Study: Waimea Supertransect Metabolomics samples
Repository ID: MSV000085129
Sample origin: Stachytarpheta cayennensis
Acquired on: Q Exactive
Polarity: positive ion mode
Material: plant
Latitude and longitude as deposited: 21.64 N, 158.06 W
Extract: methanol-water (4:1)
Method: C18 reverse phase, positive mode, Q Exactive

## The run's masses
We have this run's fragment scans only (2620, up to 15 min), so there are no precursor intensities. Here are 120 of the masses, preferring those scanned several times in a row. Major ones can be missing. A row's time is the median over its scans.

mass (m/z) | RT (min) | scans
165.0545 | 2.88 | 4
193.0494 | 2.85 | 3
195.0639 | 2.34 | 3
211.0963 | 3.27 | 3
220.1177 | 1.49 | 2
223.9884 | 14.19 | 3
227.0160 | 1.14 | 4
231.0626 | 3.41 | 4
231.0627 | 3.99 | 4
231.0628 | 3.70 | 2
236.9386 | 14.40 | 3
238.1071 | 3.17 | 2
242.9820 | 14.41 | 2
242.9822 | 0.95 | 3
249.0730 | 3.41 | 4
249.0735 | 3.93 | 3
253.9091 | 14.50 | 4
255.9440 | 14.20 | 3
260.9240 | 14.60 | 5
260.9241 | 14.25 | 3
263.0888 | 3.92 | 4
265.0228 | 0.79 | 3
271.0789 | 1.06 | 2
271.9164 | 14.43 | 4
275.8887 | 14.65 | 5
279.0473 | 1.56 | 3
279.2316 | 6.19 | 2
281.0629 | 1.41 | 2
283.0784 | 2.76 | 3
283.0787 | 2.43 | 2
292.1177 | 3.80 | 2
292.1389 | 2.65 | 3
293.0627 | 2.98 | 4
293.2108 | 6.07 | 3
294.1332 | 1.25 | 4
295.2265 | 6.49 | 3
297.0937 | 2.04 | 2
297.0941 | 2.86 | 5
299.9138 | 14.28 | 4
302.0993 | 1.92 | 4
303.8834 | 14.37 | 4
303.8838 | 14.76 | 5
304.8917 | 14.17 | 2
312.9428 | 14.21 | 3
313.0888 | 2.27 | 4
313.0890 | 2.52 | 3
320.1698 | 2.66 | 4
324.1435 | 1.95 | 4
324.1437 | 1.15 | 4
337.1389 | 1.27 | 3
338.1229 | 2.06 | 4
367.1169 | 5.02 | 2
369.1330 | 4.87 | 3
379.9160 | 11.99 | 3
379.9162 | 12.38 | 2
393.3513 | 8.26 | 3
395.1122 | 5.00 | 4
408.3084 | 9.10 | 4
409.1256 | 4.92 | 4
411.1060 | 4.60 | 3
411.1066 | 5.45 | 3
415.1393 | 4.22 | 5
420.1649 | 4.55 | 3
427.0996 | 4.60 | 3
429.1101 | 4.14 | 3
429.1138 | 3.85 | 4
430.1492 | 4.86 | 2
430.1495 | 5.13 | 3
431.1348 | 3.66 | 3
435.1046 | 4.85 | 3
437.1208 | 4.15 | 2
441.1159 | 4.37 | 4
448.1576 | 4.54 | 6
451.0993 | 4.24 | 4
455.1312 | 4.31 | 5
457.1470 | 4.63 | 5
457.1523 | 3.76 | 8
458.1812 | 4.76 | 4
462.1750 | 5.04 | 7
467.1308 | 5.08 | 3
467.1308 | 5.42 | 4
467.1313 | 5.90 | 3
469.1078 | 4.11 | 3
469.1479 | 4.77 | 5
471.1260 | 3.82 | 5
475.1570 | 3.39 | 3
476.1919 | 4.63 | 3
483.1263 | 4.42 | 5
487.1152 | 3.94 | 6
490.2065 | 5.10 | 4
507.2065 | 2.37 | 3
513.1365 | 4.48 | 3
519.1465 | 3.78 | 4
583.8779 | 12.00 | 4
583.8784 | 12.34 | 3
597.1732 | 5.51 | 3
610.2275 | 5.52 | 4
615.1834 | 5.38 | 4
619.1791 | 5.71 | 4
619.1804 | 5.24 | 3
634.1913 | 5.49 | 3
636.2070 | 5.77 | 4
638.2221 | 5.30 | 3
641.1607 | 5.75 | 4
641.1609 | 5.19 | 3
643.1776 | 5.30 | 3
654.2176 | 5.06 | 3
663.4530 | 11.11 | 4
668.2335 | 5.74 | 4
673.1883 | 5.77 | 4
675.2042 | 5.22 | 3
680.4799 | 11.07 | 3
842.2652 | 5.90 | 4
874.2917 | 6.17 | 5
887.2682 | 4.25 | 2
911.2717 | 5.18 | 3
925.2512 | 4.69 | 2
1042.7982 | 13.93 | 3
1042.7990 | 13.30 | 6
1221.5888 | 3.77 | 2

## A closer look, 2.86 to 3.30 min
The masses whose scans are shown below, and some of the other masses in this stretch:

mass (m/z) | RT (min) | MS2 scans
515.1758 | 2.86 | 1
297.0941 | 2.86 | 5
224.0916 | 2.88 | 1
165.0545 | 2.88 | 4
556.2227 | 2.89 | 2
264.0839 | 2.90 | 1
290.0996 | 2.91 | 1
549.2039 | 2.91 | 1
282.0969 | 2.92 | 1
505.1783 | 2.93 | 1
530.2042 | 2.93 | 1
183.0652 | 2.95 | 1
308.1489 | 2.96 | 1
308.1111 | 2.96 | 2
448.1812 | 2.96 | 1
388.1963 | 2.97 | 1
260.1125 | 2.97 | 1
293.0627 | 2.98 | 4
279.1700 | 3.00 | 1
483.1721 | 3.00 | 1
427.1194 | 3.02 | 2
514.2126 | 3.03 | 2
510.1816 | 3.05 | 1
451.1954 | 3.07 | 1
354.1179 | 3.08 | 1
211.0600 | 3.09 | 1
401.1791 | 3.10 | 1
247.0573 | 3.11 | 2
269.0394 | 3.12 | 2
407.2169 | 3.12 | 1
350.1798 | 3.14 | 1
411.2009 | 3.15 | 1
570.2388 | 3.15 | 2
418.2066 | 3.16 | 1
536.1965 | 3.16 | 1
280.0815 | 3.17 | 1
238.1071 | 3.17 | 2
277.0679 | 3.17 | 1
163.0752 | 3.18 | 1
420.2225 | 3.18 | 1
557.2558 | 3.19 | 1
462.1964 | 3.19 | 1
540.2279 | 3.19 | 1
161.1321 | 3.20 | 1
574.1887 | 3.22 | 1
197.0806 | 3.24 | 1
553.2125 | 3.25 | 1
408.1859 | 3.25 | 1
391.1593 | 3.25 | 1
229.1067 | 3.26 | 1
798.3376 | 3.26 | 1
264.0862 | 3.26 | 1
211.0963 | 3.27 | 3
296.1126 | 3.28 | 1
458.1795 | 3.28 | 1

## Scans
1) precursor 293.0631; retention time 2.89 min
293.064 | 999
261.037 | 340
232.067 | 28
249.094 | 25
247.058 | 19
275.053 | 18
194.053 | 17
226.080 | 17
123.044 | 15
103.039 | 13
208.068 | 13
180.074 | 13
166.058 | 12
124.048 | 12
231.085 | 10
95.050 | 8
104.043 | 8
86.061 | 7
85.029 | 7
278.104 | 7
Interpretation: Composition C12H14NaO7+; not identified further. This ion alone may not settle the call. Estimated probability 0.98.
Peaks:
- 123.044 C7H7O2+ (C5H7NaO5 lost)
- 247.058 C11H12NaO5+ (CH2O2 lost)
- 261.037 C11H10NaO6+ (CH4O lost)
- 275.053 C12H12NaO6+ (H2O lost)
- 293.064 C12H14NaO7+ (precursor)

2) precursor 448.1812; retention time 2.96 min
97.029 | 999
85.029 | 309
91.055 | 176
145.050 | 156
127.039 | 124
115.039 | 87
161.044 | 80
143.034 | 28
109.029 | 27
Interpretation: C19H30NO11+; most likely C19H26O11 as [M+NH4]+. No structure assigned. Estimated probability 0.99.
Peaks:
- 85.029 C4H5O2+
- 91.055 C7H7+
- 97.029 C5H5O2+
- 115.039 C5H7O3+
- 127.039 C6H7O3+
- 145.050 C6H9O4+
- 161.044 C6H9O5+

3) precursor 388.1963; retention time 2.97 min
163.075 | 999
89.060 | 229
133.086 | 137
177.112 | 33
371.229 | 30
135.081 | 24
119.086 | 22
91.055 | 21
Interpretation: Best ion formula, uncertain: C18H30NO8+. This ion alone may not settle the call. Estimated probability 0.83.
Peaks:
- 89.060 C4H9O2+
- 133.086 C6H13O3+
- 163.075 C10H11O2+

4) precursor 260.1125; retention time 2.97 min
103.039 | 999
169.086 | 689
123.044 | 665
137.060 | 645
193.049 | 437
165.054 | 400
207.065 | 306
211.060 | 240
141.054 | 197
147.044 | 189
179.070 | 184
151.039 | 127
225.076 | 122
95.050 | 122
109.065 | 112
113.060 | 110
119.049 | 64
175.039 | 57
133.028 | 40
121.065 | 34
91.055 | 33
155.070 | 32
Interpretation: C11H18NO6+; most likely C11H14O6 as [M+NH4]+. No structure assigned. Estimated probability 0.99.
Peaks:
- 95.050 C6H7O+ (C5H11NO5 lost)
- 103.039 C4H7O3+ (C7H11NO3 lost)
- 109.065 C7H9O+ (C4H9NO5 lost)
- 113.060 C6H9O2+ (C5H9NO4 lost)
- 119.049 C8H7O+
- 123.044 C7H7O2+ (C4H11NO4 lost)
- 137.060 C8H9O2+ (C3H9NO4 lost)
- 141.054 C7H9O3+ (C4H9NO3 lost)
- 147.044 C9H7O2+
- 151.039 C8H7O3+
- 165.054 C9H9O3+
- 169.086 C9H13O3+ (C2H5NO3 lost)
- 175.039 C10H7O3+
- 179.070 C10H11O3+
- 193.049 C10H9O4+
- 207.065 C11H11O4+ (2 H2O + NH3 lost)
- 211.060 C10H11O5+
- 225.076 C11H13O5+ (H2O + NH3 lost)

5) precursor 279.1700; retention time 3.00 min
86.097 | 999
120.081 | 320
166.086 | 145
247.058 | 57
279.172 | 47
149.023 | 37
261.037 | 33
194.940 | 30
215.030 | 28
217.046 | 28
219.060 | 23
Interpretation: Tentatively H-Leu-Phe-OH, CC(C)CC(N)C(=O)NC(Cc1ccccc1)C(=O)O or a related isomer (C15H22N2O3, [M+H]+). Estimated probability 0.52. Likely class: Carboxylic acids and derivatives.
Peaks:
- 86.097 C5H12N+ (C10H11NO3 lost)
- 120.081 C8H10N+ (C7H13NO3 lost)
- 166.086 C9H12NO2+ (C6H11NO lost)
- 279.172 C15H23N2O3+ (precursor)

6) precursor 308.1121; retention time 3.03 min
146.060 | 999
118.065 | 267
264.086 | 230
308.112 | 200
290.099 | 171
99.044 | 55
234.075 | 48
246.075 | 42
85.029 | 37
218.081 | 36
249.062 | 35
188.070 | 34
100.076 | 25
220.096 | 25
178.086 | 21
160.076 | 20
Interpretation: C15H18NO6+; most likely C15H17NO6 as [M+H]+. No structure assigned. Estimated probability 0.91.
Peaks:
- 99.044 C5H7O2+
- 118.065 C8H8N+ (C7H10O6 lost)
- 146.060 C9H8NO+ (C6H10O5 lost)
- 264.086 C13H14NO5+ (C2H4O lost)
- 308.112 C15H18NO6+ (precursor)
Structure candidates for C15H17NO6 [M+H]+, most likely first:
- 1-(1-b-Glucopyranosyl)-1H-indole-3-carbaldehyde, O=Cc1cn(C2OC(CO)C(O)C(O)C2O)c2ccccc12 (49%)
- beta-glucosyl-8-hydroxyquinoline, OCC1OC(Oc2cccc3cccnc23)C(O)C(O)C1O (5%)
- something else (46%)

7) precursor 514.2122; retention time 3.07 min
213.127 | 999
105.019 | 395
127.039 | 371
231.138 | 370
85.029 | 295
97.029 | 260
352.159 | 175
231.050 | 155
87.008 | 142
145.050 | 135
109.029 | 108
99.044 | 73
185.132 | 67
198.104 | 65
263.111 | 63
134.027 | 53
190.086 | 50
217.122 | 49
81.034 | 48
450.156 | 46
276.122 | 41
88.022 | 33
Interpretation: C20H36NO14+; most likely C20H32O14 as [M+NH4]+. No structure assigned. Estimated probability 0.92.
Peaks:
- 81.034 C5H5O+
- 85.029 C4H5O2+
- 87.008 C3H3O3+
- 97.029 C5H5O2+
- 99.044 C5H7O2+
- 105.019 C3H5O4+
- 109.029 C6H5O2+
- 127.039 C6H7O3+
- 145.050 C6H9O4+
- 185.132 C14H17+
- 190.086 C11H12NO2+
- 213.127 C15H17O+
- 217.122 C14H17O2+
- 231.050 C9H11O7+
- 231.138 C15H19O2+

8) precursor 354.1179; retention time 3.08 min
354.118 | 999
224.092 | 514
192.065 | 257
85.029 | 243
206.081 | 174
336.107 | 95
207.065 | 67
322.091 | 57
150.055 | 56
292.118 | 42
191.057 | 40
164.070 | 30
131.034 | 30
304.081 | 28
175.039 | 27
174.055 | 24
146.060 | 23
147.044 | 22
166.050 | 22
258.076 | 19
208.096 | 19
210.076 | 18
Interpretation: Composition C16H20NO8+; not identified further. Estimated probability 1.00.
Peaks:
- 85.029 C4H5O2+
- 131.034 C5H7O4+
- 146.060 C9H8NO+
- 147.044 C9H7O2+
- 150.055 C8H8NO2+
- 164.070 C9H10NO2+ (C7H10O6 lost)
- 166.050 C8H8NO3+ (C8H12O5 lost)
- 174.055 C10H8NO2+ (C6H12O6 lost)
- 175.039 C10H7O3+ (C6H13NO5 lost)
- 192.065 C10H10NO3+ (C6H10O5 lost)
- 206.081 C11H12NO3+ (C5H8O5 lost)
- 207.065 C11H11O4+ (C5H9NO4 lost)
- 224.092 C11H14NO4+ (C5H6O4 lost)
- 292.118 C15H18NO5+ (CH2O3 lost)
- 354.118 C16H20NO8+ (precursor)

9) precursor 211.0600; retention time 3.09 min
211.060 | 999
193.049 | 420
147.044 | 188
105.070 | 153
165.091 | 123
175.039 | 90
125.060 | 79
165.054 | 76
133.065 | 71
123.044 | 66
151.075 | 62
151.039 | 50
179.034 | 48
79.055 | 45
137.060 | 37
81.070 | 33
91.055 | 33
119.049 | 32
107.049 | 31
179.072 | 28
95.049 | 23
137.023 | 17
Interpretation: Composition C10H11O5+; not identified further. Estimated probability 1.00.
Peaks:
- 79.055 C6H7+ (C4H4O5 lost)
- 81.070 C6H9+ (C4H2O5 lost)
- 91.055 C7H7+ (C3H4O5 lost)
- 95.049 C6H7O+ (C4H4O4 lost)
- 105.070 C8H9+ (C2H2O5 lost)
- 107.049 C7H7O+ (C3H4O4 lost)
- 119.049 C8H7O+ (C2H4O4 lost)
- 123.044 C7H7O2+ (C3H4O3 lost)
- 125.060 C7H9O2+ (C3H2O3 lost)
- 133.065 C9H9O+ (CH2O4 lost)
- 137.060 C8H9O2+ (C2H2O3 lost)
- 147.044 C9H7O2+ (CH2O2 + H2O lost)
- 151.039 C8H7O3+ (C2H4O2 lost)
- 165.054 C9H9O3+ (CH2O2 lost)
- 175.039 C10H7O3+ (2 H2O lost)
- 179.034 C9H7O4+ (CH4O lost)
- 193.049 C10H9O4+ (H2O lost)
- 211.060 C10H11O5+ (precursor)

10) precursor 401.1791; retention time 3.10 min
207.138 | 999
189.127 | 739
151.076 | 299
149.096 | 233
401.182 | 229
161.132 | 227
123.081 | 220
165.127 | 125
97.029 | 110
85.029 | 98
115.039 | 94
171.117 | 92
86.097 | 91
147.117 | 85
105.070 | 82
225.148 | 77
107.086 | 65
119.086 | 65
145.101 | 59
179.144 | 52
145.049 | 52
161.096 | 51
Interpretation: C19H29O9+; most likely C19H28O9 as [M+H]+. No structure assigned. Estimated probability 0.71.
Peaks:
- 85.029 C4H5O2+
- 97.029 C5H5O2+
- 105.070 C8H9+
- 107.086 C8H11+
- 115.039 C5H7O3+
- 119.086 C9H11+
- 123.081 C8H11O+
- 145.049 C6H9O4+
- 145.101 C11H13+
- 147.117 C11H15+
- 149.096 C10H13O+
- 151.076 C9H11O2+
- 161.096 C11H13O+
- 161.132 C12H17+
- 165.127 C11H17O+
- 171.117 C13H15+
- 179.144 C12H19O+
- 189.127 C13H17O+
- 207.138 C13H19O2+ (C6H10O7 lost)
- 225.148 C13H21O3+ (C6H8O6 lost)
- 401.182 C19H29O9+ (precursor)

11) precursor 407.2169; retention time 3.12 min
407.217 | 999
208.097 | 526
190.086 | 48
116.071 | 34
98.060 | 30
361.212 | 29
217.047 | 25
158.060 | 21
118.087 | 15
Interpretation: Formula only (level 4): C21H30N2O6, [M+H]+.
Peaks:
- 98.060 C5H8NO+
- 116.071 C5H10NO2+
- 158.060 C10H8NO+
- 190.086 C11H12NO2+
- 208.097 C11H14NO3+ (C10H17NO3 lost)
- 407.217 C21H31N2O6+ (precursor)

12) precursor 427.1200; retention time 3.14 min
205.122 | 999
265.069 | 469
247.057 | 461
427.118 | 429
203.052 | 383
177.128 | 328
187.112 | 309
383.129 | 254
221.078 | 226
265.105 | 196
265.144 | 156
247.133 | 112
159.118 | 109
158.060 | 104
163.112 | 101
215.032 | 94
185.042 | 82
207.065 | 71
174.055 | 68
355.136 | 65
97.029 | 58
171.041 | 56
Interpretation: C17H24NaO11+; most likely C17H24O11 as [M+Na]+. No structure assigned. Estimated probability 0.98.
Peaks:
- 97.029 C5H5O2+
- 159.118 C12H15+
- 163.112 C11H15O+
- 171.041 C9H8NaO2+
- 177.128 C12H17O+
- 185.042 C6H10NaO5+
- 187.112 C13H15O+
- 203.052 C6H12NaO6+
- 205.122 C13H17O2+
- 207.065 C11H11O4+
- 215.032 C10H8NaO4+
- 247.057 C11H12NaO5+ (C6H12O6 lost)
- 247.133 C15H19O3+ (C2H5NaO8 lost)
- 265.069 C11H14NaO6+ (C6H10O5 lost)
- 265.105 C12H18NaO5+ (C5H6O6 lost)
- 265.144 C15H21O4+ (C2H3NaO7 lost)
- 427.118 C17H24NaO11+ (precursor)

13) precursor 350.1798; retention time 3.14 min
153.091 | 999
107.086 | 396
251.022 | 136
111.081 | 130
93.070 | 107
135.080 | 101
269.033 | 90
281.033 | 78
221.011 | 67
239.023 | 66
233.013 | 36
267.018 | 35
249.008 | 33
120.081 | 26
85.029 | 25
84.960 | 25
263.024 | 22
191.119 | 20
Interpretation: Best ion formula, uncertain: C15H28NO8+. Estimated probability 0.86.
Peaks:
- 93.070 C7H9+
- 107.086 C8H11+
- 111.081 C7H11O+
- 135.080 C9H11O+
- 153.091 C9H13O2+ (C6H15NO6 lost)

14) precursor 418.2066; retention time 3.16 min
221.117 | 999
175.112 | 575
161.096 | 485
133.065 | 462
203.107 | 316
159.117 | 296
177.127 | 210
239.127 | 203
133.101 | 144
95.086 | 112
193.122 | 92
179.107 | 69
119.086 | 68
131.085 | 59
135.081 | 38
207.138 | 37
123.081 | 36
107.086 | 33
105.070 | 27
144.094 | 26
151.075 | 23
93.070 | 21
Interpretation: Appears at about the same time as scan 10, and the two masses fit one molecule, C19H28O9, as [M+H]+ there and [M+NH4]+ here. So this ion is probably C19H32NO9+.
Peaks:
- 95.086 C7H11+
- 119.086 C9H11+
- 131.085 C10H11+
- 133.065 C9H9O+
- 133.101 C10H13+
- 159.117 C12H15+
- 161.096 C11H13O+
- 175.112 C12H15O+
- 177.127 C12H17O+
- 179.107 C11H15O2+
- 193.122 C12H17O2+
- 203.107 C13H15O2+
- 221.117 C13H17O3+ (C6H15NO6 lost)
- 239.127 C13H19O4+ (C6H13NO5 lost)

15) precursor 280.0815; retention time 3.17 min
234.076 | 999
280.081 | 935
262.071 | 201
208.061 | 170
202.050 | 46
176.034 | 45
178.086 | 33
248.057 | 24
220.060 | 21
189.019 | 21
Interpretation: C13H14NO6+; most likely C13H13NO6 as [M+H]+. No structure assigned. Estimated probability 0.87.
Peaks:
- 176.034 C9H6NO3+ (C4H8O3 lost)
- 202.050 C11H8NO3+ (C2H6O3 lost)
- 208.061 C10H10NO4+ (C3H4O2 lost)
- 234.076 C12H12NO4+ (CH2O2 lost)
- 262.071 C13H12NO5+ (H2O lost)
- 280.081 C13H14NO6+ (precursor)

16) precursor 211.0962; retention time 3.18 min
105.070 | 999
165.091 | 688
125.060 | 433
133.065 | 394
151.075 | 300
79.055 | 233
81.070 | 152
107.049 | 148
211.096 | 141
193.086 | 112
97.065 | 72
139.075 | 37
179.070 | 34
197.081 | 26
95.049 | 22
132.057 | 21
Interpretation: Composition C11H15O4+; not identified further. Estimated probability 1.00.
Peaks:
- 79.055 C6H7+ (C5H8O4 lost)
- 81.070 C6H9+ (C5H6O4 lost)
- 97.065 C6H9O+ (C5H6O3 lost)
- 105.070 C8H9+ (C3H6O4 lost)
- 107.049 C7H7O+ (C4H8O3 lost)
- 125.060 C7H9O2+ (C4H6O2 lost)
- 133.065 C9H9O+ (C2H6O3 lost)
- 151.075 C9H11O2+ (C2H4O2 lost)
- 165.091 C10H13O2+ (CH2O2 lost)
- 193.086 C11H13O3+ (H2O lost)
- 211.096 C11H15O4+ (precursor)
Structure candidates for C11H14O4 [M+H]+, most likely first:
- COC(=O)C1CC=CC2(C)COC(=O)C12 (4%)
- COC(=O)C1CC=CC2C(C)OC(=O)C12 (3%)
- COC(=O)C1COC(=O)C2=C(C)CCC21 (in silico) (3%)
- something else (90%)

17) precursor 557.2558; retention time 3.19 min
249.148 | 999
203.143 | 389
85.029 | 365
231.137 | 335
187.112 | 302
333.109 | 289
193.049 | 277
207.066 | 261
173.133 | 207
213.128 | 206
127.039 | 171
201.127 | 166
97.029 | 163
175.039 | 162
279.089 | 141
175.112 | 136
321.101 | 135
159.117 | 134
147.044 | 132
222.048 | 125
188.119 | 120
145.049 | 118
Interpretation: Fragments with one fitting formula: 173.133 C13H17+, 127.039 C6H7O3+, 97.029 C5H5O2+, 85.029 C4H5O2+.

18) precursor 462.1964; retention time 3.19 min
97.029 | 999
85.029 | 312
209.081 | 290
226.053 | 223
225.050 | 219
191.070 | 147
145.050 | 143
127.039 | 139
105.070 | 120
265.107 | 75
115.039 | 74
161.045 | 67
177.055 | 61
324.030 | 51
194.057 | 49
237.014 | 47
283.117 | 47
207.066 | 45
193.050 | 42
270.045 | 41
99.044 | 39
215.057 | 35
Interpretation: C20H32NO11+; most likely C20H28O11 as [M+NH4]+. No structure assigned. Estimated probability 0.98.
Peaks:
- 85.029 C4H5O2+
- 97.029 C5H5O2+
- 105.070 C8H9+
- 115.039 C5H7O3+
- 127.039 C6H7O3+
- 145.050 C6H9O4+
- 161.045 C6H9O5+
- 177.055 C10H9O3+
- 191.070 C11H11O3+
- 193.050 C10H9O4+
- 207.066 C11H11O4+
- 209.081 C11H13O4+
- 265.107 C14H17O5+ (C6H15NO6 lost)

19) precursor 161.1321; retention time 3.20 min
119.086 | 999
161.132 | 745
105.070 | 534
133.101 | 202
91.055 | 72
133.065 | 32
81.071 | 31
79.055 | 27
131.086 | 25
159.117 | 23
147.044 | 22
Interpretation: Composition C12H17+; not identified further. Estimated probability 1.00.
Peaks:
- 91.055 C7H7+ (C5H10 lost)
- 105.070 C8H9+ (C4H8 lost)
- 119.086 C9H11+ (C3H6 lost)
- 133.101 C10H13+ (C2H4 lost)
- 161.132 C12H17+ (precursor)
Structure candidates for C12H18O [M+H-H2O]+, most likely first:
- 1-ethenyl-2-methyl-5-prop-1-en-2-ylcyclohex-2-en-1-ol, C=CC1(O)CC(C(=C)C)CC=C1C (13%)
- CC1(C)C2CC=C(C3(O)CC3)C1C2 (7%)
- 3-(6,6-dimethyl-2-bicyclo[3.1.1]hept-2-enyl)prop-2-en-1-ol, CC1(C)C2CC=C(C=CCO)C1C2 (4%)
- 4,7-dimethyl-2,3,4,4a,5,6-hexahydronaphthalen-2-ol, CC1=CC2=CC(O)CC(C)C2CC1 (3%)
- something else (73%)

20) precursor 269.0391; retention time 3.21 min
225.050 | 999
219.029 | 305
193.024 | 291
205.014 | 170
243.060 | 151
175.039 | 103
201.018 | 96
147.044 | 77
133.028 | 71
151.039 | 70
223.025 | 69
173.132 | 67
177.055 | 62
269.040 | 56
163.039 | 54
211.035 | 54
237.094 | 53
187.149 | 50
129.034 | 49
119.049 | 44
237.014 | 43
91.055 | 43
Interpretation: Neutral losses: CO2 to 225.050.

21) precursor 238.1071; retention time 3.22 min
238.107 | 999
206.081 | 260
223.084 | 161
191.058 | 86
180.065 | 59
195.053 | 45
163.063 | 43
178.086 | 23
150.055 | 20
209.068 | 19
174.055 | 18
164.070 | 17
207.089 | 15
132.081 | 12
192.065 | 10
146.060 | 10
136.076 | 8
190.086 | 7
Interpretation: Composition C12H16NO4+; not identified further. Estimated probability 1.00.
Peaks:
- 132.081 C9H10N+ (C3H6O4 lost)
- 150.055 C8H8NO2+ (C4H8O2 lost)
- 163.063 C9H9NO2+•
- 164.070 C9H10NO2+ (C3H6O2 lost)
- 174.055 C10H8NO2+
- 178.086 C10H12NO2+ (C2H4O2 lost)
- 180.065 C9H10NO3+ (C3H6O lost)
- 191.058 C10H9NO3+•
- 195.053 C9H9NO4+•
- 206.081 C11H12NO3+ (CH4O lost)
- 223.084 C11H13NO4+•
- 238.107 C12H16NO4+ (precursor)

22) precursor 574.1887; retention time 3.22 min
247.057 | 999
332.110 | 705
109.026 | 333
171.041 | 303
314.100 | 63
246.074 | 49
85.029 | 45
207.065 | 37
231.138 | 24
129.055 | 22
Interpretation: Formula candidates: C26H33NNaO12+, score 0.69. Top candidate: [M+Na]+ of C26H33NO12. Under C26H33NNaO12+: assigned product ions: 314.100 C15H17NNaO5+, 247.057 C11H12NaO5+, 246.074 C11H13NNaO4+, 171.041 C9H8NaO2+, 109.026 C4H6NaO2+, 85.029 C4H5O2+.

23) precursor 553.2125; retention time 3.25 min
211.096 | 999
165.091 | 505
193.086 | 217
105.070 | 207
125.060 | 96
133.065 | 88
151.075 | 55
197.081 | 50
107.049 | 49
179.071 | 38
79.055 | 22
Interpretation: Best ion formula, uncertain: C23H37O15+. Estimated probability 0.77.
Peaks:
- 105.070 C8H9+
- 107.049 C7H7O+
- 125.060 C7H9O2+
- 133.065 C9H9O+
- 151.075 C9H11O2+
- 165.091 C10H13O2+
- 193.086 C11H13O3+
- 197.081 C10H13O4+
- 211.096 C11H15O4+

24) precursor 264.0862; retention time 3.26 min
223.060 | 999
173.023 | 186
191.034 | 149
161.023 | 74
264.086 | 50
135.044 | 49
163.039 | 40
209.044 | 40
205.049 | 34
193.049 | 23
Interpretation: Composition C13H14NO5+; not identified further. This ion alone may not settle the call. Estimated probability 0.98.
Peaks:
- 135.044 C8H7O2+ (C5H7NO3 lost)
- 161.023 C9H5O3+ (C4H9NO2 lost)
- 163.039 C9H7O3+ (C4H7NO2 lost)
- 191.034 C10H7O4+ (C3H7NO lost)
- 223.060 C11H11O5+ (C2H3N lost)
- 264.086 C13H14NO5+ (precursor)

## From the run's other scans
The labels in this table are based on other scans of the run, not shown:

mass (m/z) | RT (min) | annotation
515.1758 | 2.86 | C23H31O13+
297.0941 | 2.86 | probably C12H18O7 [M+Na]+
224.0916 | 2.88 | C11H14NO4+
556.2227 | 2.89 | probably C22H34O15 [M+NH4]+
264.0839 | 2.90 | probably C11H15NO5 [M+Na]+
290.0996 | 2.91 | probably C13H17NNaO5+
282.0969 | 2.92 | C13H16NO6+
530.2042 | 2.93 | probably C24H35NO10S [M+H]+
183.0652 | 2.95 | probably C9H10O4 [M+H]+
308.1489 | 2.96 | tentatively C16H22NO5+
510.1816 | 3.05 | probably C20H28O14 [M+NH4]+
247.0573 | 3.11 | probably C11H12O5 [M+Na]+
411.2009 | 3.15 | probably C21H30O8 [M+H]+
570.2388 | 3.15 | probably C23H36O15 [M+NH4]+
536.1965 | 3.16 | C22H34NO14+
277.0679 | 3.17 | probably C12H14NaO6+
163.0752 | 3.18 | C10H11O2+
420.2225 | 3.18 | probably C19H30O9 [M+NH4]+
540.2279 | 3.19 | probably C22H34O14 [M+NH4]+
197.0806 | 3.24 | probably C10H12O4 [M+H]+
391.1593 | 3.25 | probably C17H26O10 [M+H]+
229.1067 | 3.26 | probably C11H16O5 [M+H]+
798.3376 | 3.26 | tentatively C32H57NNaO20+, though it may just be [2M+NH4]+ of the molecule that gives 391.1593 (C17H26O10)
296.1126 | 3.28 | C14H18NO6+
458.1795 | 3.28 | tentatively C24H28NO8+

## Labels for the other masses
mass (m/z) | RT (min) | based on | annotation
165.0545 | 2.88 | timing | probably [M+H-H2O]+ of the molecule that gives 183.0652 (C9H10O4)
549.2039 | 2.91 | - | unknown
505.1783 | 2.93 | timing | probably [2M+Na]+ of the molecule that gives 264.0839 (C11H15NO5)
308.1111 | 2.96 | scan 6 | probably C15H17NO6 [M+H]+
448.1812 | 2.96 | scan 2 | probably C19H26O11 [M+NH4]+
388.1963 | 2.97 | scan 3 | tentatively C18H30NO8+
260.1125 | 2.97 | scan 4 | probably C11H14O6 [M+NH4]+
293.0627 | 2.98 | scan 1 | probably C12H14NaO7+
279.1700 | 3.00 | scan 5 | tentatively H-Leu-Phe-OH or an isomer, C15H22N2O3 [M+H]+
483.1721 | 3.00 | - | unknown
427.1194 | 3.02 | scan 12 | probably C17H24O11 [M+Na]+
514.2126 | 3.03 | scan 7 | probably C20H32O14 [M+NH4]+
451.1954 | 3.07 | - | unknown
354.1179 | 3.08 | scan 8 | C16H20NO8+
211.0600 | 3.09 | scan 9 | C10H11O5+
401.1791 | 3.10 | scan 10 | probably C19H28O9 [M+H]+
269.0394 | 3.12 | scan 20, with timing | probably [M+2Na-H]+ of the molecule that gives 247.0573 (C11H12O5)
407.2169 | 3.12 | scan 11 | probably C21H30N2O6 [M+H]+
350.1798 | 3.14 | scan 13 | tentatively C15H28NO8+
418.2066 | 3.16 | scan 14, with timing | probably [M+NH4]+ of the molecule that gives 401.1791 (C19H28O9)
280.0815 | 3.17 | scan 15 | probably C13H13NO6 [M+H]+
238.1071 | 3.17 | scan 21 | C12H16NO4+
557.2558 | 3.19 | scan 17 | unknown
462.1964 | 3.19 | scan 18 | probably C20H28O11 [M+NH4]+
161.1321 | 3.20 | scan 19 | C12H17+
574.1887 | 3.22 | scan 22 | unknown
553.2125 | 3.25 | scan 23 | tentatively C23H37O15+
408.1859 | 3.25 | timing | probably [M+NH4]+ of the molecule that gives 391.1593 (C17H26O10)
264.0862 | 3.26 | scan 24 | probably C13H14NO5+
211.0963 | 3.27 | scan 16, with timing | probably [M+H-H2O]+ of the molecule that gives 229.1067 (C11H16O5)

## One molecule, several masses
- At 2.90 min, 2 masses probably come from one molecule, C11H15NO5: 264.0839 [M+Na]+ and 505.1783 [2M+Na]+.
- At 2.95 min, 2 masses probably come from one molecule, C9H10O4: 183.0652 [M+H]+ and 165.0545 [M+H-H2O]+.
- At 3.10 min, 2 masses probably come from one molecule, C19H28O9: 401.1791 [M+H]+ and 418.2066 [M+NH4]+.
- At 3.11 min, 2 masses probably come from one molecule, C11H12O5: 247.0573 [M+Na]+ and 269.0394 [M+2Na-H]+.
- At 3.25 min, 2 masses probably come from one molecule, C17H26O10: 391.1593 [M+H]+ and 408.1859 [M+NH4]+.
- At 3.26 min, 2 masses probably come from one molecule, C11H16O5: 229.1067 [M+H]+ and 211.0963 [M+H-H2O]+.